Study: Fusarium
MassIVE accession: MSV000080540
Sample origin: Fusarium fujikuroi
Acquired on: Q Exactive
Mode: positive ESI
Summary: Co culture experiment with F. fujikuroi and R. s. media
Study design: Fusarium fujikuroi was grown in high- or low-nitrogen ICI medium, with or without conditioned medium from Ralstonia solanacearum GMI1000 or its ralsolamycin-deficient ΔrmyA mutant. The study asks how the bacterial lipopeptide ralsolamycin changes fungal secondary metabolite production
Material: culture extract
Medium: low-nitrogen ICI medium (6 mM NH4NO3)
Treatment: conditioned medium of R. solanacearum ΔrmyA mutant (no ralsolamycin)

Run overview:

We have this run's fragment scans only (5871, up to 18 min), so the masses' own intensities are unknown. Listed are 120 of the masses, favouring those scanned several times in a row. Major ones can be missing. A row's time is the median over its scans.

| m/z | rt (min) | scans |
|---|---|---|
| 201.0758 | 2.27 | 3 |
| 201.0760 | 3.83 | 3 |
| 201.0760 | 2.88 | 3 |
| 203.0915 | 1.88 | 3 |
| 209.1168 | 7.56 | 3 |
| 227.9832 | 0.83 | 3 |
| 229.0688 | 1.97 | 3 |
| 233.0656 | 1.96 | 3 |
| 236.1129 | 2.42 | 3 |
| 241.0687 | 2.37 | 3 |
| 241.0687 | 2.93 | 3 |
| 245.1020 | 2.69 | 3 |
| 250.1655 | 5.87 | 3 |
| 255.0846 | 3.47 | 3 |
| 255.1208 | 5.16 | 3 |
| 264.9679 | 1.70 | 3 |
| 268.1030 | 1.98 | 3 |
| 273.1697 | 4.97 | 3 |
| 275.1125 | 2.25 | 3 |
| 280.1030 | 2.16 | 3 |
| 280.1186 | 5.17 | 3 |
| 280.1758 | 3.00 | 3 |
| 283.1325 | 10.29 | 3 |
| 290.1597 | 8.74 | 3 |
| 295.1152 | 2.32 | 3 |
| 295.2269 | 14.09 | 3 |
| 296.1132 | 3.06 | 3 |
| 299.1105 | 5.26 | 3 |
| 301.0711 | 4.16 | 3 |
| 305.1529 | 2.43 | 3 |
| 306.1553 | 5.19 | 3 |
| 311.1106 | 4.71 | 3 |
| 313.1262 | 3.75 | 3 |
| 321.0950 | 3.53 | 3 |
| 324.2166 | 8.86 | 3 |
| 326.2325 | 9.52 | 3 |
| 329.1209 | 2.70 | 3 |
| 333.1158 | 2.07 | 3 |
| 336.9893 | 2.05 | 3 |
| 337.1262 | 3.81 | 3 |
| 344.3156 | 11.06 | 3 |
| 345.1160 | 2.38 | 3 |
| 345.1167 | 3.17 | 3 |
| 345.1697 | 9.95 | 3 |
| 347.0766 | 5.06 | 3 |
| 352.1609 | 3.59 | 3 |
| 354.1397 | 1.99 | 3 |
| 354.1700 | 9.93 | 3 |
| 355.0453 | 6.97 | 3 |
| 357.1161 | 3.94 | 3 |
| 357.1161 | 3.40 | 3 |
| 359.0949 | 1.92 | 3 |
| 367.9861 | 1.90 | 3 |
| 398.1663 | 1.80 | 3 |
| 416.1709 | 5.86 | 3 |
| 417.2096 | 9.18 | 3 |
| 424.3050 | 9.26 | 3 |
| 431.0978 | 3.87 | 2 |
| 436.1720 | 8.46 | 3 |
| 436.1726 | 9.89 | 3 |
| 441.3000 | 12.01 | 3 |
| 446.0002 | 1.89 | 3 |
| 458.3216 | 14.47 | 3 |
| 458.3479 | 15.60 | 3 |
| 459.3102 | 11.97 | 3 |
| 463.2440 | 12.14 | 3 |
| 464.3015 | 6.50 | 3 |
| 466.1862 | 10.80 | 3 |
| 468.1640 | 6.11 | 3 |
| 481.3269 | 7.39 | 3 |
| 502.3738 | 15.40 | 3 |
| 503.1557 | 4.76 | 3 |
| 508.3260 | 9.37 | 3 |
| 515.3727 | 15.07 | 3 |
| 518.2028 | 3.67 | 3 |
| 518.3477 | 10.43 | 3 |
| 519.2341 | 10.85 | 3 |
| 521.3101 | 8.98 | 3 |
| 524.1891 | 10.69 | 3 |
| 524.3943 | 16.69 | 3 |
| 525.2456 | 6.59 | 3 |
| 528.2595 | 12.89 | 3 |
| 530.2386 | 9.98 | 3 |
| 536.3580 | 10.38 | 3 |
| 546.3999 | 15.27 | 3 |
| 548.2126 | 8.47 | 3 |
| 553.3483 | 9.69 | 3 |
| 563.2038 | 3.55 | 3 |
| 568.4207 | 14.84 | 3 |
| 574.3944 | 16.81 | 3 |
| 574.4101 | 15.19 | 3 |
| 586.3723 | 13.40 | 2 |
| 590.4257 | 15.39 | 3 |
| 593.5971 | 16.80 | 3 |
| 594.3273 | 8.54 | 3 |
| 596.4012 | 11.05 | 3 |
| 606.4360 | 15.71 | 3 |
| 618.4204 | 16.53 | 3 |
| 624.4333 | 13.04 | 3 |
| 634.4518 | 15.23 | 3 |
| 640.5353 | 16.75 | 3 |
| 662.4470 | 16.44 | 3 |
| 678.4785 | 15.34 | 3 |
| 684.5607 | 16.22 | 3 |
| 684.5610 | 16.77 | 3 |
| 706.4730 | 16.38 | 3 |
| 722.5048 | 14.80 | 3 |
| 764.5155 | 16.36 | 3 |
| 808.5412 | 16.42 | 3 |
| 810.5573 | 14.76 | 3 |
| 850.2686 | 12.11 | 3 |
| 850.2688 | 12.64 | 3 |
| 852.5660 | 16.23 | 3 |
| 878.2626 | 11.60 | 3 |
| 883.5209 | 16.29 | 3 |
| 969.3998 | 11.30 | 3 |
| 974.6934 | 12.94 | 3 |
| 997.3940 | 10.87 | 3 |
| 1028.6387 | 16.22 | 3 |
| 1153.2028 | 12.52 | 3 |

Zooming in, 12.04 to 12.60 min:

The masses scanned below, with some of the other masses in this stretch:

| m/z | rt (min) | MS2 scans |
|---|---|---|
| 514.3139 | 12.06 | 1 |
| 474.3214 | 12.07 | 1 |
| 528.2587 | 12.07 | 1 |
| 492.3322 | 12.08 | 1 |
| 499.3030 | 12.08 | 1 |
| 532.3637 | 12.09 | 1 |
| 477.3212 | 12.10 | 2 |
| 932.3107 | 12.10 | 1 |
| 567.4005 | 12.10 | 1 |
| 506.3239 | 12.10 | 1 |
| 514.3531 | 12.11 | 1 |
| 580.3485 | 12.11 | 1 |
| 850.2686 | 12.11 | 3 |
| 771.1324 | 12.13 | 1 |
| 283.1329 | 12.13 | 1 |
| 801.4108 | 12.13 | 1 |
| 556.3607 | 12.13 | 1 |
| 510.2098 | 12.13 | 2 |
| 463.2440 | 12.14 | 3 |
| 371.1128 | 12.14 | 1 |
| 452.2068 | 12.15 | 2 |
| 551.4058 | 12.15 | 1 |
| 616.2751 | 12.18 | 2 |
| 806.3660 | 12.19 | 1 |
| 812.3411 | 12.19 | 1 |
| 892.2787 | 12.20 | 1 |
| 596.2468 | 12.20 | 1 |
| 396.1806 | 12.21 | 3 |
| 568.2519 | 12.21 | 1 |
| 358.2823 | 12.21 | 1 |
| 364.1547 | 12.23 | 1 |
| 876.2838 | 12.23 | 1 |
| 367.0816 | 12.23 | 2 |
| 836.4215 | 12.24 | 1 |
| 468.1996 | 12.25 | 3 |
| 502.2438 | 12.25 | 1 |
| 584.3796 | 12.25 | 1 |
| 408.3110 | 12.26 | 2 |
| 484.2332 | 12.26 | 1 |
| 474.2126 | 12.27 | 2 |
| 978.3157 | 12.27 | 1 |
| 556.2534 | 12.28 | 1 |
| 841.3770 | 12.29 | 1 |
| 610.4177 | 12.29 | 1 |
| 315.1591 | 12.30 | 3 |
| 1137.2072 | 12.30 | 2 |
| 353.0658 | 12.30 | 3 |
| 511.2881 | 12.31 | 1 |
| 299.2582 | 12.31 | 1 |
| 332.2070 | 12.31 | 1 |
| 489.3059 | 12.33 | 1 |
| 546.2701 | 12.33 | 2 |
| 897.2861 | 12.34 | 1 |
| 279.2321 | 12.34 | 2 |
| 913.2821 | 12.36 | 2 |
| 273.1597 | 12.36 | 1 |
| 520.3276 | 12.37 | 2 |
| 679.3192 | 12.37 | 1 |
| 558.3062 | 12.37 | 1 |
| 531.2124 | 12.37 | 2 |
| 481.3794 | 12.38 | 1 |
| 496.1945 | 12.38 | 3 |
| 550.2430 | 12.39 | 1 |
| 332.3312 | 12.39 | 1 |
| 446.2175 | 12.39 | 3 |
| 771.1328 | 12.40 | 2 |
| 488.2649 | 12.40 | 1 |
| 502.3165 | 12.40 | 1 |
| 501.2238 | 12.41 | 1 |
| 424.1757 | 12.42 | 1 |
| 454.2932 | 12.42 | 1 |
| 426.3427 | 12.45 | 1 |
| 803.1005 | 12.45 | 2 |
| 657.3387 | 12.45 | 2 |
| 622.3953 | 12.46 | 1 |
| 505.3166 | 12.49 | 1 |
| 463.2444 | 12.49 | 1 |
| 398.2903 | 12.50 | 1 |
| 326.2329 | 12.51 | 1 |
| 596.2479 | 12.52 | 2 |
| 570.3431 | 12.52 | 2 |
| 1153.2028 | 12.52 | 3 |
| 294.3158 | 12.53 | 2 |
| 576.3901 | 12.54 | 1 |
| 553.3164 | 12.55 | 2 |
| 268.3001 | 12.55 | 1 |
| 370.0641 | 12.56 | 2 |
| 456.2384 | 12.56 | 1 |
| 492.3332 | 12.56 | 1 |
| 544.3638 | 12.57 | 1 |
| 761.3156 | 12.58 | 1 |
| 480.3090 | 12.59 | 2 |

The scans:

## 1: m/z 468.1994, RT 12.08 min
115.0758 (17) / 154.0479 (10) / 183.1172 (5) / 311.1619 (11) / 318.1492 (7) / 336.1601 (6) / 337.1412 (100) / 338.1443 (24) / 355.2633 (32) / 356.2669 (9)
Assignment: Likely formula C24H31NO7 ([M+Na]+, ion C24H31NNaO7+). Confidence 0.86.
Fragment ions:
  337.1412 C19H22NaO4+ loss of C5H9NO3
  336.1601 C21H22NO3+
  318.1492 C21H20NO2+
  311.1619 C18H24NaO3+ loss of C6H7NO4
  183.1172 C14H15+
  154.0479 C5H9NNaO3+
  115.0758 C6H11O2+

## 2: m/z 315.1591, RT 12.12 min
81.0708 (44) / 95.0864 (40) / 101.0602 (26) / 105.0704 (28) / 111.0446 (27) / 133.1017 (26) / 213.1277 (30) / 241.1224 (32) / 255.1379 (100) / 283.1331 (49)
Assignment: The ion is C19H23O4+. Confidence 0.97.
Fragment ions:
  283.1331 C18H19O3+ loss of CH4O
  255.1379 C17H19O2+ loss of C2H4O2
  241.1224 C16H17O2+ loss of C3H6O2
  213.1277 C15H17O+ loss of C4H6O3
  133.1017 C10H13+ loss of C9H10O4
  111.0446 C6H7O2+
  105.0704 C8H9+
  101.0602 C5H9O2+
  95.0864 C7H11+
  81.0708 C6H9+

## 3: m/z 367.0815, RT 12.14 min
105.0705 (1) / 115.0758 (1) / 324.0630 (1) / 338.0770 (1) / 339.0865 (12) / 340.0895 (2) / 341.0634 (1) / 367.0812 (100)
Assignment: Best ion formula, uncertain: C20H15O7+. Confidence 0.61.
Fragment ions:
  367.0812 precursor
  339.0865 C19H15O6+ loss of CO
  105.0705 C8H9+
Chance of each structure for C20H14O7 [M+H]+:
  6,8-O-Dimethylversicolorin A, COc1cc(OC)c2c(c1)C(=O)c1cc3c(c(O)c1C2=O)C1C=COC1O3: 23%
  6-deoxybikaverin, COC1=CC(=O)c2c(cc3oc4cc(OC)cc(C)c4c(=O)c3c2O)C1=O: 6%
  not listed: 71%

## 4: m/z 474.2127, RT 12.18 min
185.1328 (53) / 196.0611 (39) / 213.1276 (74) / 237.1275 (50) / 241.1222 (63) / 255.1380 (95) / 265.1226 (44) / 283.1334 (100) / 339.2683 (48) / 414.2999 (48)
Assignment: Likely formula C25H31NO8 ([M+H]+, ion C25H32NO8+). Confidence 0.89.
Fragment ions:
  283.1334 C18H19O3+ loss of C7H13NO5
  265.1226 C18H17O2+
  255.1380 C17H19O2+
  241.1222 C16H17O2+
  237.1275 C17H17O+
  213.1276 C15H17O+
  196.0611 C9H10NO4+
  185.1328 C14H17+
Chance of each structure for C25H31NO8 [M+H]+:
  CC=C(C=C(C)C=C(C)C=CC=C(C)C(=O)C12OC1C(O)(CCOC(C)=O)NC2=O)C(=O)OC (in silico): 10%
  not listed: 90%

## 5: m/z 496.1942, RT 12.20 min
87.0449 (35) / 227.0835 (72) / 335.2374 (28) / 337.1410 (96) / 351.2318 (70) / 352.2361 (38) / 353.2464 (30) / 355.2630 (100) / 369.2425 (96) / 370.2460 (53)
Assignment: Likely formula C25H31NO8 ([M+Na]+, ion C25H31NNaO8+). Another ion of the same compound would help confirm this. Confidence 0.84.
Fragment ions:
  337.1410 C19H22NaO4+ loss of C6H9NO4
  87.0449 C4H7O2+

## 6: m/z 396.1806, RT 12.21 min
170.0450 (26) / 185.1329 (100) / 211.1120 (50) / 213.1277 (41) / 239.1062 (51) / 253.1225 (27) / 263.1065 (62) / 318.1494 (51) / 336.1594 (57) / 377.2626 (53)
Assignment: Likely formula C23H25NO5 ([M+H]+, ion C23H26NO5+). Confidence 0.82.
Fragment ions:
  336.1594 C21H22NO3+ loss of C2H4O2
  318.1494 C21H20NO2+ loss of C2H6O3
  263.1065 C18H15O2+ loss of C5H11NO3
  253.1225 C17H17O2+ loss of C6H9NO3
  213.1277 C15H17O+ loss of C8H9NO4
  211.1120 C15H15O+ loss of C8H11NO4
  185.1329 C14H17+
  170.0450 C7H8NO4+

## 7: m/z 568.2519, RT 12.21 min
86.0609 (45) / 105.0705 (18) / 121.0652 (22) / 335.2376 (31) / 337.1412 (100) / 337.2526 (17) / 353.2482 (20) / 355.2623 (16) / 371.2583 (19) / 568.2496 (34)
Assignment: By mass alone: 121.0652 C8H9O+, 105.0705 C8H9+, 86.0609 C4H8NO+.

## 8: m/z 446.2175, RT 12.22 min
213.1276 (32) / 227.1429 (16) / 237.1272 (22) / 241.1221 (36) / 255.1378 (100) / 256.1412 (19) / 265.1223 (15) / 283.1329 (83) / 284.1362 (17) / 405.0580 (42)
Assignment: The ion is C24H32NO7+. Confidence 0.96.
Fragment ions:
  283.1329 C18H19O3+ loss of C6H13NO4
  265.1223 C18H17O2+ loss of C6H15NO5
  255.1378 C17H19O2+ loss of C7H13NO5
  241.1221 C16H17O2+
  237.1272 C17H17O+
  227.1429 C16H19O+
  213.1276 C15H17O+

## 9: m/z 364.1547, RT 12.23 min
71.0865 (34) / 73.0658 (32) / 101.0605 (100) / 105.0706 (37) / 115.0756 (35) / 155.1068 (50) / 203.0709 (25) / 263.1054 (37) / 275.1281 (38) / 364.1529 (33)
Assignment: Best ion formula, uncertain: C22H22NO4+. May be an in-source fragment. Confidence 0.82.
Fragment ions:
  364.1529 precursor
  275.1281 C16H19O4+ loss of C6H3N
  203.0709 C12H11O3+ loss of C10H11NO
  155.1068 C9H15O2+
  115.0756 C6H11O2+
  105.0706 C8H9+
  101.0605 C5H9O2+
  73.0658 C4H9O+
  71.0865 C5H11+

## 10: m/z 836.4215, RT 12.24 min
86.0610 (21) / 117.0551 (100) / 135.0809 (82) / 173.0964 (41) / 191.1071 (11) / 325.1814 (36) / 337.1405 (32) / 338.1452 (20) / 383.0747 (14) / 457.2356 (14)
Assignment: By mass alone: 135.0809 C9H11O+, 117.0551 C5H9O3+, 86.0610 C4H8NO+.

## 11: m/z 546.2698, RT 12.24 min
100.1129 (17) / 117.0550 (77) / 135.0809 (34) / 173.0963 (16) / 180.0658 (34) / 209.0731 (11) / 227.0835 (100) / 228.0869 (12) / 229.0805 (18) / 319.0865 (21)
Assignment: Best ion formula, uncertain: C29H40NO9+. Confidence 0.59.
Fragment ions:
  180.0658 C9H10NO3+
  173.0963 C12H13O+
  135.0809 C9H11O+
  117.0550 C5H9O3+
  100.1129 C6H14N+

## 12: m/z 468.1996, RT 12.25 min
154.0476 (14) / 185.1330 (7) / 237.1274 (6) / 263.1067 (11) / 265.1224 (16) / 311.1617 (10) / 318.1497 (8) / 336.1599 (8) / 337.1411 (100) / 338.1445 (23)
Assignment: Likely formula C24H31NO7 ([M+Na]+, ion C24H31NNaO7+). Confidence 0.84.
Fragment ions:
  337.1411 C19H22NaO4+ loss of C5H9NO3
  318.1497 C21H20NO2+
  311.1617 C18H24NaO3+ loss of C6H7NO4
  265.1224 C18H17O2+
  263.1067 C18H15O2+
  237.1274 C17H17O+
  185.1330 C14H17+
  154.0476 C5H9NNaO3+

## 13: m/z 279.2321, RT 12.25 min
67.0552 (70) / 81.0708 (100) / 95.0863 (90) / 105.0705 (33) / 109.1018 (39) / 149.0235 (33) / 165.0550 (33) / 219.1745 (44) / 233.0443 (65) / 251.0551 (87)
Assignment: The ion is C18H31O2+. Confidence 1.00.
Fragment ions:
  219.1745 C15H23O+ loss of C3H8O
  109.1018 C8H13+ loss of C10H18O2
  105.0705 C8H9+ loss of C10H22O2
  95.0863 C7H11+ loss of C11H20O2
  81.0708 C6H9+ loss of C12H22O2
  67.0552 C5H7+

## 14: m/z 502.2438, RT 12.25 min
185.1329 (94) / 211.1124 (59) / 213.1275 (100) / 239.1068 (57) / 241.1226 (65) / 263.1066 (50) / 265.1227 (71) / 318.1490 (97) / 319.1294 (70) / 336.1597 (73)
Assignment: Likely formula C27H35NO8 ([M+H]+, ion C27H36NO8+). Confidence 0.93.
Fragment ions:
  336.1597 C21H22NO3+ loss of C6H14O5
  265.1227 C18H17O2+
  263.1066 C18H15O2+
  241.1226 C16H17O2+
  239.1068 C16H15O2+
  213.1275 C15H17O+
  211.1124 C15H15O+
  185.1329 C14H17+

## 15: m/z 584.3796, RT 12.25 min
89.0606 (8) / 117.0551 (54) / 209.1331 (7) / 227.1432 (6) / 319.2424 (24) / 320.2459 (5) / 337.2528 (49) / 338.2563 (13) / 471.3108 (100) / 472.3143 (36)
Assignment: Likely formula C31H50O9 ([M+NH4]+, ion C31H54NO9+). Confidence 0.92. Class: Steroids and steroid derivatives.
Fragment ions:
  471.3108 C29H43O5+
  319.2424 C24H31+
  227.1432 C16H19O+
  209.1331 C16H17+
  117.0551 C5H9O3+

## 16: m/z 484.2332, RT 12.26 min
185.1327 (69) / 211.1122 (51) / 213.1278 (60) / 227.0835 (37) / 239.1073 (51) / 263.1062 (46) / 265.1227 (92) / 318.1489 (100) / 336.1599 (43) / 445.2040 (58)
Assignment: The ion is C27H34NO7+. Another ion of the same compound would help confirm this. Confidence 0.92.
Fragment ions:
  336.1599 C21H22NO3+ loss of C6H12O4
  318.1489 C21H20NO2+ loss of C6H14O5
  265.1227 C18H17O2+
  239.1073 C16H15O2+
  213.1278 C15H17O+
  211.1122 C15H15O+
  185.1327 C14H17+

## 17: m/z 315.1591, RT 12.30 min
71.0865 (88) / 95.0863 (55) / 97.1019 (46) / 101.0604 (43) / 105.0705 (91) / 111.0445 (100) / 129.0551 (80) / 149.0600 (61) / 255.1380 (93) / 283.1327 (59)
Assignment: The ion is C19H23O4+. Confidence 1.00.
Fragment ions:
  283.1327 C18H19O3+ loss of CH4O
  255.1380 C17H19O2+ loss of C2H4O2
  149.0600 C9H9O2+ loss of C10H14O2
  129.0551 C6H9O3+ loss of C13H14O
  111.0445 C6H7O2+
  105.0705 C8H9+
  101.0604 C5H9O2+
  97.1019 C7H13+
  95.0863 C7H11+
  71.0865 C5H11+

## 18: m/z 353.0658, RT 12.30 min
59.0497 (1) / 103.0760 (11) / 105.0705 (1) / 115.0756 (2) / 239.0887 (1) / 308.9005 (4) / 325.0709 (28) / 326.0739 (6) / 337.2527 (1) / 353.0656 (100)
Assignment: By mass alone: 115.0756 C6H11O2+, 103.0760 C5H11O2+. Candidate ion formulas, none certain: C19H13O7+, score 0.78.

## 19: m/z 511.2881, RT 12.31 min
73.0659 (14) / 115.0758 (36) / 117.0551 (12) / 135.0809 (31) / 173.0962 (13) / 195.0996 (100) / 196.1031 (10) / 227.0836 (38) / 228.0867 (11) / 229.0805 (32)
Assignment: By mass alone: 135.0809 C9H11O+, 117.0551 C5H9O3+, 115.0758 C6H11O2+.

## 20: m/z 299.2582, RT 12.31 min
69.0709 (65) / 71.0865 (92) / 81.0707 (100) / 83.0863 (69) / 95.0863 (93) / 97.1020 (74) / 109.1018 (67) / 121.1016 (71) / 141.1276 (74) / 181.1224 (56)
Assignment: Likely formula C18H34O3 ([M+H]+, ion C18H35O3+). Confidence 0.81. Class: Fatty Acyls.
Fragment ions:
  141.1276 C9H17O+ loss of C9H18O2
  121.1016 C9H13+
  109.1018 C8H13+ loss of C10H22O3
  97.1020 C7H13+
  95.0863 C7H11+
  83.0863 C6H11+
  81.0707 C6H9+
  71.0865 C5H11+
  69.0709 C5H9+
Chance of each structure for C18H34O3 [M+H]+:
  9-Oxooctadecanoic acid, CCCCCCCCCC(=O)CCCCCCCC(=O)O: 46%
  10-Oxooctadecanoic acid, CCCCCCCCC(=O)CCCCCCCCC(=O)O: 5%
  FA 18:1+1O, CCCCCCCCC1OC1CCCCCCCC(=O)O: 4%
  not listed: 45%

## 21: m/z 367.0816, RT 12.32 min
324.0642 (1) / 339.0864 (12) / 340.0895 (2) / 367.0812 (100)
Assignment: Best ion formula, uncertain: C20H15O7+. Confidence 0.61.
Fragment ions:
  367.0812 precursor
  339.0864 C19H15O6+ loss of CO
Chance of each structure for C20H14O7 [M+H]+:
  6,8-O-Dimethylversicolorin A, COc1cc(OC)c2c(c1)C(=O)c1cc3c(c(O)c1C2=O)C1C=COC1O3: 23%
  6-deoxybikaverin, COC1=CC(=O)c2c(cc3oc4cc(OC)cc(C)c4c(=O)c3c2O)C1=O: 6%
  not listed: 71%

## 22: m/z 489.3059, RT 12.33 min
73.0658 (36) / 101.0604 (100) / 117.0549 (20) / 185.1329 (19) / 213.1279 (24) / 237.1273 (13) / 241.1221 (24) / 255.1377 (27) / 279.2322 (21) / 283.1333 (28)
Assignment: By mass alone: 117.0549 C5H9O3+, 101.0604 C5H9O2+, 73.0658 C4H9O+.

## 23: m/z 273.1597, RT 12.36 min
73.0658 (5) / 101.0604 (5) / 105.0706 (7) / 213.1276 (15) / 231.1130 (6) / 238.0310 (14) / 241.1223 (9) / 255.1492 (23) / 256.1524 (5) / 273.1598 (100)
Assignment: Likely formula C16H20N2O2 ([M+H]+, ion C16H21N2O2+). Confidence 0.75.
Fragment ions:
  273.1598 precursor
  255.1492 C16H19N2O+ loss of H2O
  231.1130 C13H15N2O2+ loss of C3H6
  213.1276 C15H17O+ loss of CH4N2O
  105.0706 C8H9+ loss of C8H12N2O2
  101.0604 C5H9O2+ loss of C11H12N2
  73.0658 C4H9O+

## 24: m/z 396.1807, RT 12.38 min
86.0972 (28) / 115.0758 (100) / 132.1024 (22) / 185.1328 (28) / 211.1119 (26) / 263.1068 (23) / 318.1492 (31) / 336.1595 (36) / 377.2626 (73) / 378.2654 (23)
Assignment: Best ion formula, uncertain: C23H26NO5+. Confidence 0.82.
Fragment ions:
  336.1595 C21H22NO3+ loss of C2H4O2
  318.1492 C21H20NO2+ loss of C2H6O3
  263.1068 C18H15O2+ loss of C5H11NO3
  211.1119 C15H15O+ loss of C8H11NO4
  185.1328 C14H17+
  132.1024 C6H14NO2+
  115.0758 C6H11O2+
  86.0972 C5H12N+

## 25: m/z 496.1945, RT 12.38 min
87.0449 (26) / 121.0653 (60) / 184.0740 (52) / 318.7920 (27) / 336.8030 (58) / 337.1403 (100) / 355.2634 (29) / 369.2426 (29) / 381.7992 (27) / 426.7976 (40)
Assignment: By mass alone: 121.0653 C8H9O+, 87.0449 C4H7O2+.

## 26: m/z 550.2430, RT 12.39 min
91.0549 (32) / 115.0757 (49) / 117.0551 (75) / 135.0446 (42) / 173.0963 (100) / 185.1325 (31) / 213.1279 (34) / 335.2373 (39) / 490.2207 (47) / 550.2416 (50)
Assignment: By mass alone: 117.0551 C5H9O3+, 115.0757 C6H11O2+, 91.0549 C7H7+. Possible markers: 91.0549 (benzyl or tropylium).

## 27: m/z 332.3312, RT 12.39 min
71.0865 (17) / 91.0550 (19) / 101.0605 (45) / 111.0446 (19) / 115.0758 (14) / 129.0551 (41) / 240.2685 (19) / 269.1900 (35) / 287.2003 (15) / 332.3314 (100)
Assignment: Best ion formula, uncertain: C23H42N+. Some main peaks are unassigned, so the spectrum may be mixed.

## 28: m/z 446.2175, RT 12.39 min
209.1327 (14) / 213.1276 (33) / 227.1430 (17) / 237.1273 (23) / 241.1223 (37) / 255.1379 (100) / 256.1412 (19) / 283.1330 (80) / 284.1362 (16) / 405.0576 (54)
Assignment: The ion is C24H32NO7+. Confidence 0.96.
Fragment ions:
  283.1330 C18H19O3+ loss of C6H13NO4
  255.1379 C17H19O2+ loss of C7H13NO5
  241.1223 C16H17O2+
  237.1273 C17H17O+
  227.1430 C16H19O+
  213.1276 C15H17O+
  209.1327 C16H17+

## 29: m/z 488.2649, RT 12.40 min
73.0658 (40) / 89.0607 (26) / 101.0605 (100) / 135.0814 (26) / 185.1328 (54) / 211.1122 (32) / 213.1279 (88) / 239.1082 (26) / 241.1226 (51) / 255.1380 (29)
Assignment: Best ion formula, uncertain: C27H38NO7+. Confidence 0.68.
Fragment ions:
  255.1380 C17H19O2+
  241.1226 C16H17O2+
  239.1082 C16H15O2+
  213.1279 C15H17O+
  211.1122 C15H15O+
  185.1328 C14H17+
  135.0814 C9H11O+
  101.0605 C5H9O2+
  73.0658 C4H9O+

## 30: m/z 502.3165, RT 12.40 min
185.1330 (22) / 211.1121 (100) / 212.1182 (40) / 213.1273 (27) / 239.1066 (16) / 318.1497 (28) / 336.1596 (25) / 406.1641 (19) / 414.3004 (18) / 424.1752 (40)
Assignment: Best ion formula, uncertain: C29H44NO6+. Another ion of the same compound would help confirm this. Confidence 0.61.
Fragment ions:
  414.3004 C26H40NO3+ loss of C3H4O3
  336.1596 C18H24O6+•
  239.1066 C16H15O2+
  213.1273 C15H17O+
  211.1121 C15H15O+
  185.1330 C14H17+

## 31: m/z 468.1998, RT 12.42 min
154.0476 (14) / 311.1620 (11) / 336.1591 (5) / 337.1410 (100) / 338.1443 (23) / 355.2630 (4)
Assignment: Likely formula C24H31NO7 ([M+Na]+, ion C24H31NNaO7+). Confidence 0.87.
Fragment ions:
  337.1410 C19H22NaO4+ loss of C5H9NO3
  336.1591 C19H23NNaO3+ loss of C5H8O4
  311.1620 C18H24NaO3+ loss of C6H7NO4
  154.0476 C5H9NNaO3+

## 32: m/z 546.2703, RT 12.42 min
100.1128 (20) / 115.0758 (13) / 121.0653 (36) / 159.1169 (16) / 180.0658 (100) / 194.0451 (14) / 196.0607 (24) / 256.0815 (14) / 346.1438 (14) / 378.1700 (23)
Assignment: Likely formula C29H39NO9 ([M+H]+, ion C29H40NO9+). Confidence 0.78.
Fragment ions:
  378.1700 C20H26O7+•
  346.1438 C19H22O6+•
  256.0815 C11H14NO6+
  196.0607 C9H10NO4+
  194.0451 C9H8NO4+
  180.0658 C9H10NO3+
  159.1169 C12H15+
  121.0653 C8H9O+
  115.0758 C6H11O2+
  100.1128 C6H14N+

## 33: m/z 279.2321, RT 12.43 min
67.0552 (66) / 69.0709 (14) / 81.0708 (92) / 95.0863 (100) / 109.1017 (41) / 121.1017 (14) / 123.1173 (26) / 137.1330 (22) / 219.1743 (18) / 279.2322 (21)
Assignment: The ion is C18H31O2+. Confidence 1.00. Class: Fatty Acyls.
Fragment ions:
  279.2322 precursor
  219.1743 C15H23O+ loss of C3H8O
  137.1330 C10H17+ loss of C8H14O2
  123.1173 C9H15+ loss of C9H16O2
  121.1017 C9H13+ loss of C9H18O2
  109.1017 C8H13+ loss of C10H18O2
  95.0863 C7H11+ loss of C11H20O2
  81.0708 C6H9+ loss of C12H22O2
  69.0709 C5H9+
  67.0552 C5H7+

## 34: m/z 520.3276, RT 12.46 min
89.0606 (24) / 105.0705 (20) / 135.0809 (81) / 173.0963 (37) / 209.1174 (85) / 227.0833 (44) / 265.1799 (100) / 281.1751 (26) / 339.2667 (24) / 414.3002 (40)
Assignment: Likely formula C29H45NO7 ([M+H]+, ion C29H46NO7+). This scan alone may not settle the call. Confidence 0.82.
Fragment ions:
  414.3002 C26H40NO3+ loss of C3H6O4
  281.1751 C16H25O4+
  265.1799 C16H25O3+
  209.1174 C12H17O3+
  173.0963 C12H13O+
  135.0809 C9H11O+
  105.0705 C8H9+

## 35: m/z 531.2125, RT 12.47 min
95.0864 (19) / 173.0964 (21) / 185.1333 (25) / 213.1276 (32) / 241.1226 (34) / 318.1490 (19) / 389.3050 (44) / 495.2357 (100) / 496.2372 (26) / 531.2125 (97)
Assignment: Likely formula C27H37ClO7 ([M+Na]+, ion C27H37ClNaO7+). Another ion of the same compound would help confirm this. Confidence 0.70.
Fragment ions:
  531.2125 precursor
  495.2357 C27H36NaO7+ loss of HCl
  241.1226 C16H17O2+
  213.1276 C15H17O+
  185.1333 C14H17+
  173.0964 C12H13O+
  95.0864 C7H11+

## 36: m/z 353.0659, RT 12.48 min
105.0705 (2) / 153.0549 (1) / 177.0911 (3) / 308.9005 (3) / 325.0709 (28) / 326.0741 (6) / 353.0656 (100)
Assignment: By mass alone: 105.0705 C8H9+. Candidate ion formulas, none certain: C19H13O7+, score 0.59.

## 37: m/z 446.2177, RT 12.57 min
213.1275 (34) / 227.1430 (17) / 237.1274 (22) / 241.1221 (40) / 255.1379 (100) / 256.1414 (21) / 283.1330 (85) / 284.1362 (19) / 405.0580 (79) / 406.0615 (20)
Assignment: Likely formula C24H31NO7 ([M+H]+, ion C24H32NO7+). Confidence 0.83.
Fragment ions:
  283.1330 C18H19O3+ loss of C6H13NO4
  255.1379 C17H19O2+ loss of C7H13NO5
  237.1274 C17H17O+
  227.1430 C16H19O+
  213.1275 C15H17O+

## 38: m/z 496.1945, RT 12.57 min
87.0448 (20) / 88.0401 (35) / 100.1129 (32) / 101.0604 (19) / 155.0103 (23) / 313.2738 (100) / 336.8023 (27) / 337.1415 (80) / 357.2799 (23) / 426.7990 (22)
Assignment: Likely formula C25H31NO8 ([M+Na]+, ion C25H31NNaO8+). Another ion of the same compound would help confirm this. Confidence 0.84.
Fragment ions:
  337.1415 C19H22NaO4+ loss of C6H9NO4
  101.0604 C5H9O2+
  100.1129 C6H14N+
  88.0401 C3H6NO2+
  87.0448 C4H7O2+

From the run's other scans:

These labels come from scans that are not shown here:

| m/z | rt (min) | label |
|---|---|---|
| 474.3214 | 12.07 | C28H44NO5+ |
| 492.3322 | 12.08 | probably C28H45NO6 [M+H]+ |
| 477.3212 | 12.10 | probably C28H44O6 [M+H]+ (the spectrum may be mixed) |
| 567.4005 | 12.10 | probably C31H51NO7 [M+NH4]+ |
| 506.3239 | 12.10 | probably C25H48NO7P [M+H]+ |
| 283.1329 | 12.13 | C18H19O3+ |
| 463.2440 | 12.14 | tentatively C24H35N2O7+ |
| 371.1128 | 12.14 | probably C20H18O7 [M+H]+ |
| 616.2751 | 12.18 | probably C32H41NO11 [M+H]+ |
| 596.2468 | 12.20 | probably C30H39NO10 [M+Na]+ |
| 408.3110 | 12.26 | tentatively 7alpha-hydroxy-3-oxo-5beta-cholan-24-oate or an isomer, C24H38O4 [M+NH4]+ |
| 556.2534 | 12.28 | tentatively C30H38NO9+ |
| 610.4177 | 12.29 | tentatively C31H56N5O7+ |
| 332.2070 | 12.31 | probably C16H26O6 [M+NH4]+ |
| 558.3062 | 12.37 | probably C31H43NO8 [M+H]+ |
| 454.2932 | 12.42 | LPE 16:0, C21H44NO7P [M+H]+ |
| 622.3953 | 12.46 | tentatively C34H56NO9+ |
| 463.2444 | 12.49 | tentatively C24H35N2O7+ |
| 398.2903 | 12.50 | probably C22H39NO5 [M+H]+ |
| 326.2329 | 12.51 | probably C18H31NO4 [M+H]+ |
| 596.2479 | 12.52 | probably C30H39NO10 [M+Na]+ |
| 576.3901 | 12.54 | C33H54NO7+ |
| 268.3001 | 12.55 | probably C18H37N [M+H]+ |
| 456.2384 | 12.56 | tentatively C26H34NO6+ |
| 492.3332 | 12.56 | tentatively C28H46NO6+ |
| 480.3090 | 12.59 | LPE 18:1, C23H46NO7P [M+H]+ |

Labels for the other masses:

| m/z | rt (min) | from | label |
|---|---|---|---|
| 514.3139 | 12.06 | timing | probably [M+Na]+ of the molecule that gives 492.3322 (C28H45NO6) |
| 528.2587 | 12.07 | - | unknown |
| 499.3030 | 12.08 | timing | probably [M+Na]+ of the molecule that gives 477.3212 (C28H44O6) |
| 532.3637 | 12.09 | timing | probably [M+H-H2O]+ of the molecule that gives 567.4005 (C31H51NO7) |
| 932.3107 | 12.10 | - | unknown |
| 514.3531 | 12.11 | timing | probably [M+H-2H2O]+ of the molecule that gives 567.4005 (C31H51NO7) |
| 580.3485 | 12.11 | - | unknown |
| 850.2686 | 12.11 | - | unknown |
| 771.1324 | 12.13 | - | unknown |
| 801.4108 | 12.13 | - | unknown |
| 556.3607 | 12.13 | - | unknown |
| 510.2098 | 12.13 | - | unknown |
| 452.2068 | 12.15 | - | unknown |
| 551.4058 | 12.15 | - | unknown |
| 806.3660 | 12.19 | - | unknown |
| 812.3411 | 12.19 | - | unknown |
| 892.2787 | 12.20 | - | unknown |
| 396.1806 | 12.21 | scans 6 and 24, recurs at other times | probably C23H25NO5 [M+H]+ (perhaps background, or a peak's tail) |
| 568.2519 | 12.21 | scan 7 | unknown |
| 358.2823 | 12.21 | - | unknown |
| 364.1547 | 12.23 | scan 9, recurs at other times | tentatively C22H22NO4+ (perhaps background, or a peak's tail) |
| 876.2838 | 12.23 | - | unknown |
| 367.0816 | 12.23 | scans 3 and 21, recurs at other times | tentatively C20H15O7+ (perhaps background, or a peak's tail) |
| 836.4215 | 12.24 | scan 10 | unknown |
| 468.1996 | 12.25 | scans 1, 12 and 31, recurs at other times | probably C24H31NO7 [M+Na]+ (perhaps background, or a peak's tail) |
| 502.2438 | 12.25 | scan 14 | probably C27H35NO8 [M+H]+ |
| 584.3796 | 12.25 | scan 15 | probably C31H50O9 [M+NH4]+ |
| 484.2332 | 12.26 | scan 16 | probably C27H34NO7+ |
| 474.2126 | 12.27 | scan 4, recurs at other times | probably C25H31NO8 [M+H]+ (perhaps background, or a peak's tail) |
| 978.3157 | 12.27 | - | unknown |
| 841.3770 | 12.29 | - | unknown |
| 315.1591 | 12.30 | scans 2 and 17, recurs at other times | C19H23O4+ (perhaps background, or a peak's tail) |
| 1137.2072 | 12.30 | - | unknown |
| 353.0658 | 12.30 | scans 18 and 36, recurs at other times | unknown (perhaps background, or a peak's tail) |
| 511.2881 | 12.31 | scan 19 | unknown |
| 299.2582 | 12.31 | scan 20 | probably C18H34O3 [M+H]+ |
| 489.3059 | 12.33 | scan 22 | unknown |
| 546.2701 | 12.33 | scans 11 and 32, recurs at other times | probably C29H39NO9 [M+H]+ (perhaps background, or a peak's tail) |
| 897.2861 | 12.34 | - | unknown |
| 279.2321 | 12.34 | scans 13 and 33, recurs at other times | C18H31O2+ (perhaps background, or a peak's tail) |
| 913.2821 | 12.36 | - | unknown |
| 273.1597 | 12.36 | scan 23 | probably C16H20N2O2 [M+H]+ |
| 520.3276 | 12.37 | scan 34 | probably C29H45NO7 [M+H]+ |
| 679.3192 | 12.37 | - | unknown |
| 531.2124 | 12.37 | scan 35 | probably C27H37ClO7 [M+Na]+ |
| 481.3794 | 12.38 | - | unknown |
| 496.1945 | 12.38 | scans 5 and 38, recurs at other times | probably C25H31NO8 [M+Na]+ (perhaps background, or a peak's tail) |
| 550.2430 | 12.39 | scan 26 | unknown |
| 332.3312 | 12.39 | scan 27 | tentatively C23H42N+ (the spectrum may be mixed) |
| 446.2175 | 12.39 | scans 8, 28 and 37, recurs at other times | probably C24H31NO7 [M+H]+ (perhaps background, or a peak's tail) |
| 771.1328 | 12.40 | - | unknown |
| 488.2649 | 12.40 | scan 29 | tentatively C27H38NO7+ |
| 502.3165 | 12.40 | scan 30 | tentatively C29H44NO6+ |
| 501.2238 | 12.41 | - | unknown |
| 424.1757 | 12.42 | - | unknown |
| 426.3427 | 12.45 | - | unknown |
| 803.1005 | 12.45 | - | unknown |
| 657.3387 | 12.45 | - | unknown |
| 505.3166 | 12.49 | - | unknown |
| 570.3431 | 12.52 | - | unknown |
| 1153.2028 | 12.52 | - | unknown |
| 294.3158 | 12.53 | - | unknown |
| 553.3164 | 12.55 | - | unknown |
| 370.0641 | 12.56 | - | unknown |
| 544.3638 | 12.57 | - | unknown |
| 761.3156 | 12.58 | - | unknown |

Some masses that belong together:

- At 12.08 min, 2 masses probably come from one molecule, C28H45NO6: 492.3322 [M+H]+ and 514.3139 [M+Na]+.
- At 12.10 min, 2 masses probably come from one molecule, C28H44O6: 477.3212 [M+H]+ and 499.3030 [M+Na]+.
- At 12.10 min, 3 masses probably come from one molecule, C31H51NO7: 567.4005 [M+NH4]+, 532.3637 [M+H-H2O]+ and 514.3531 [M+H-2H2O]+.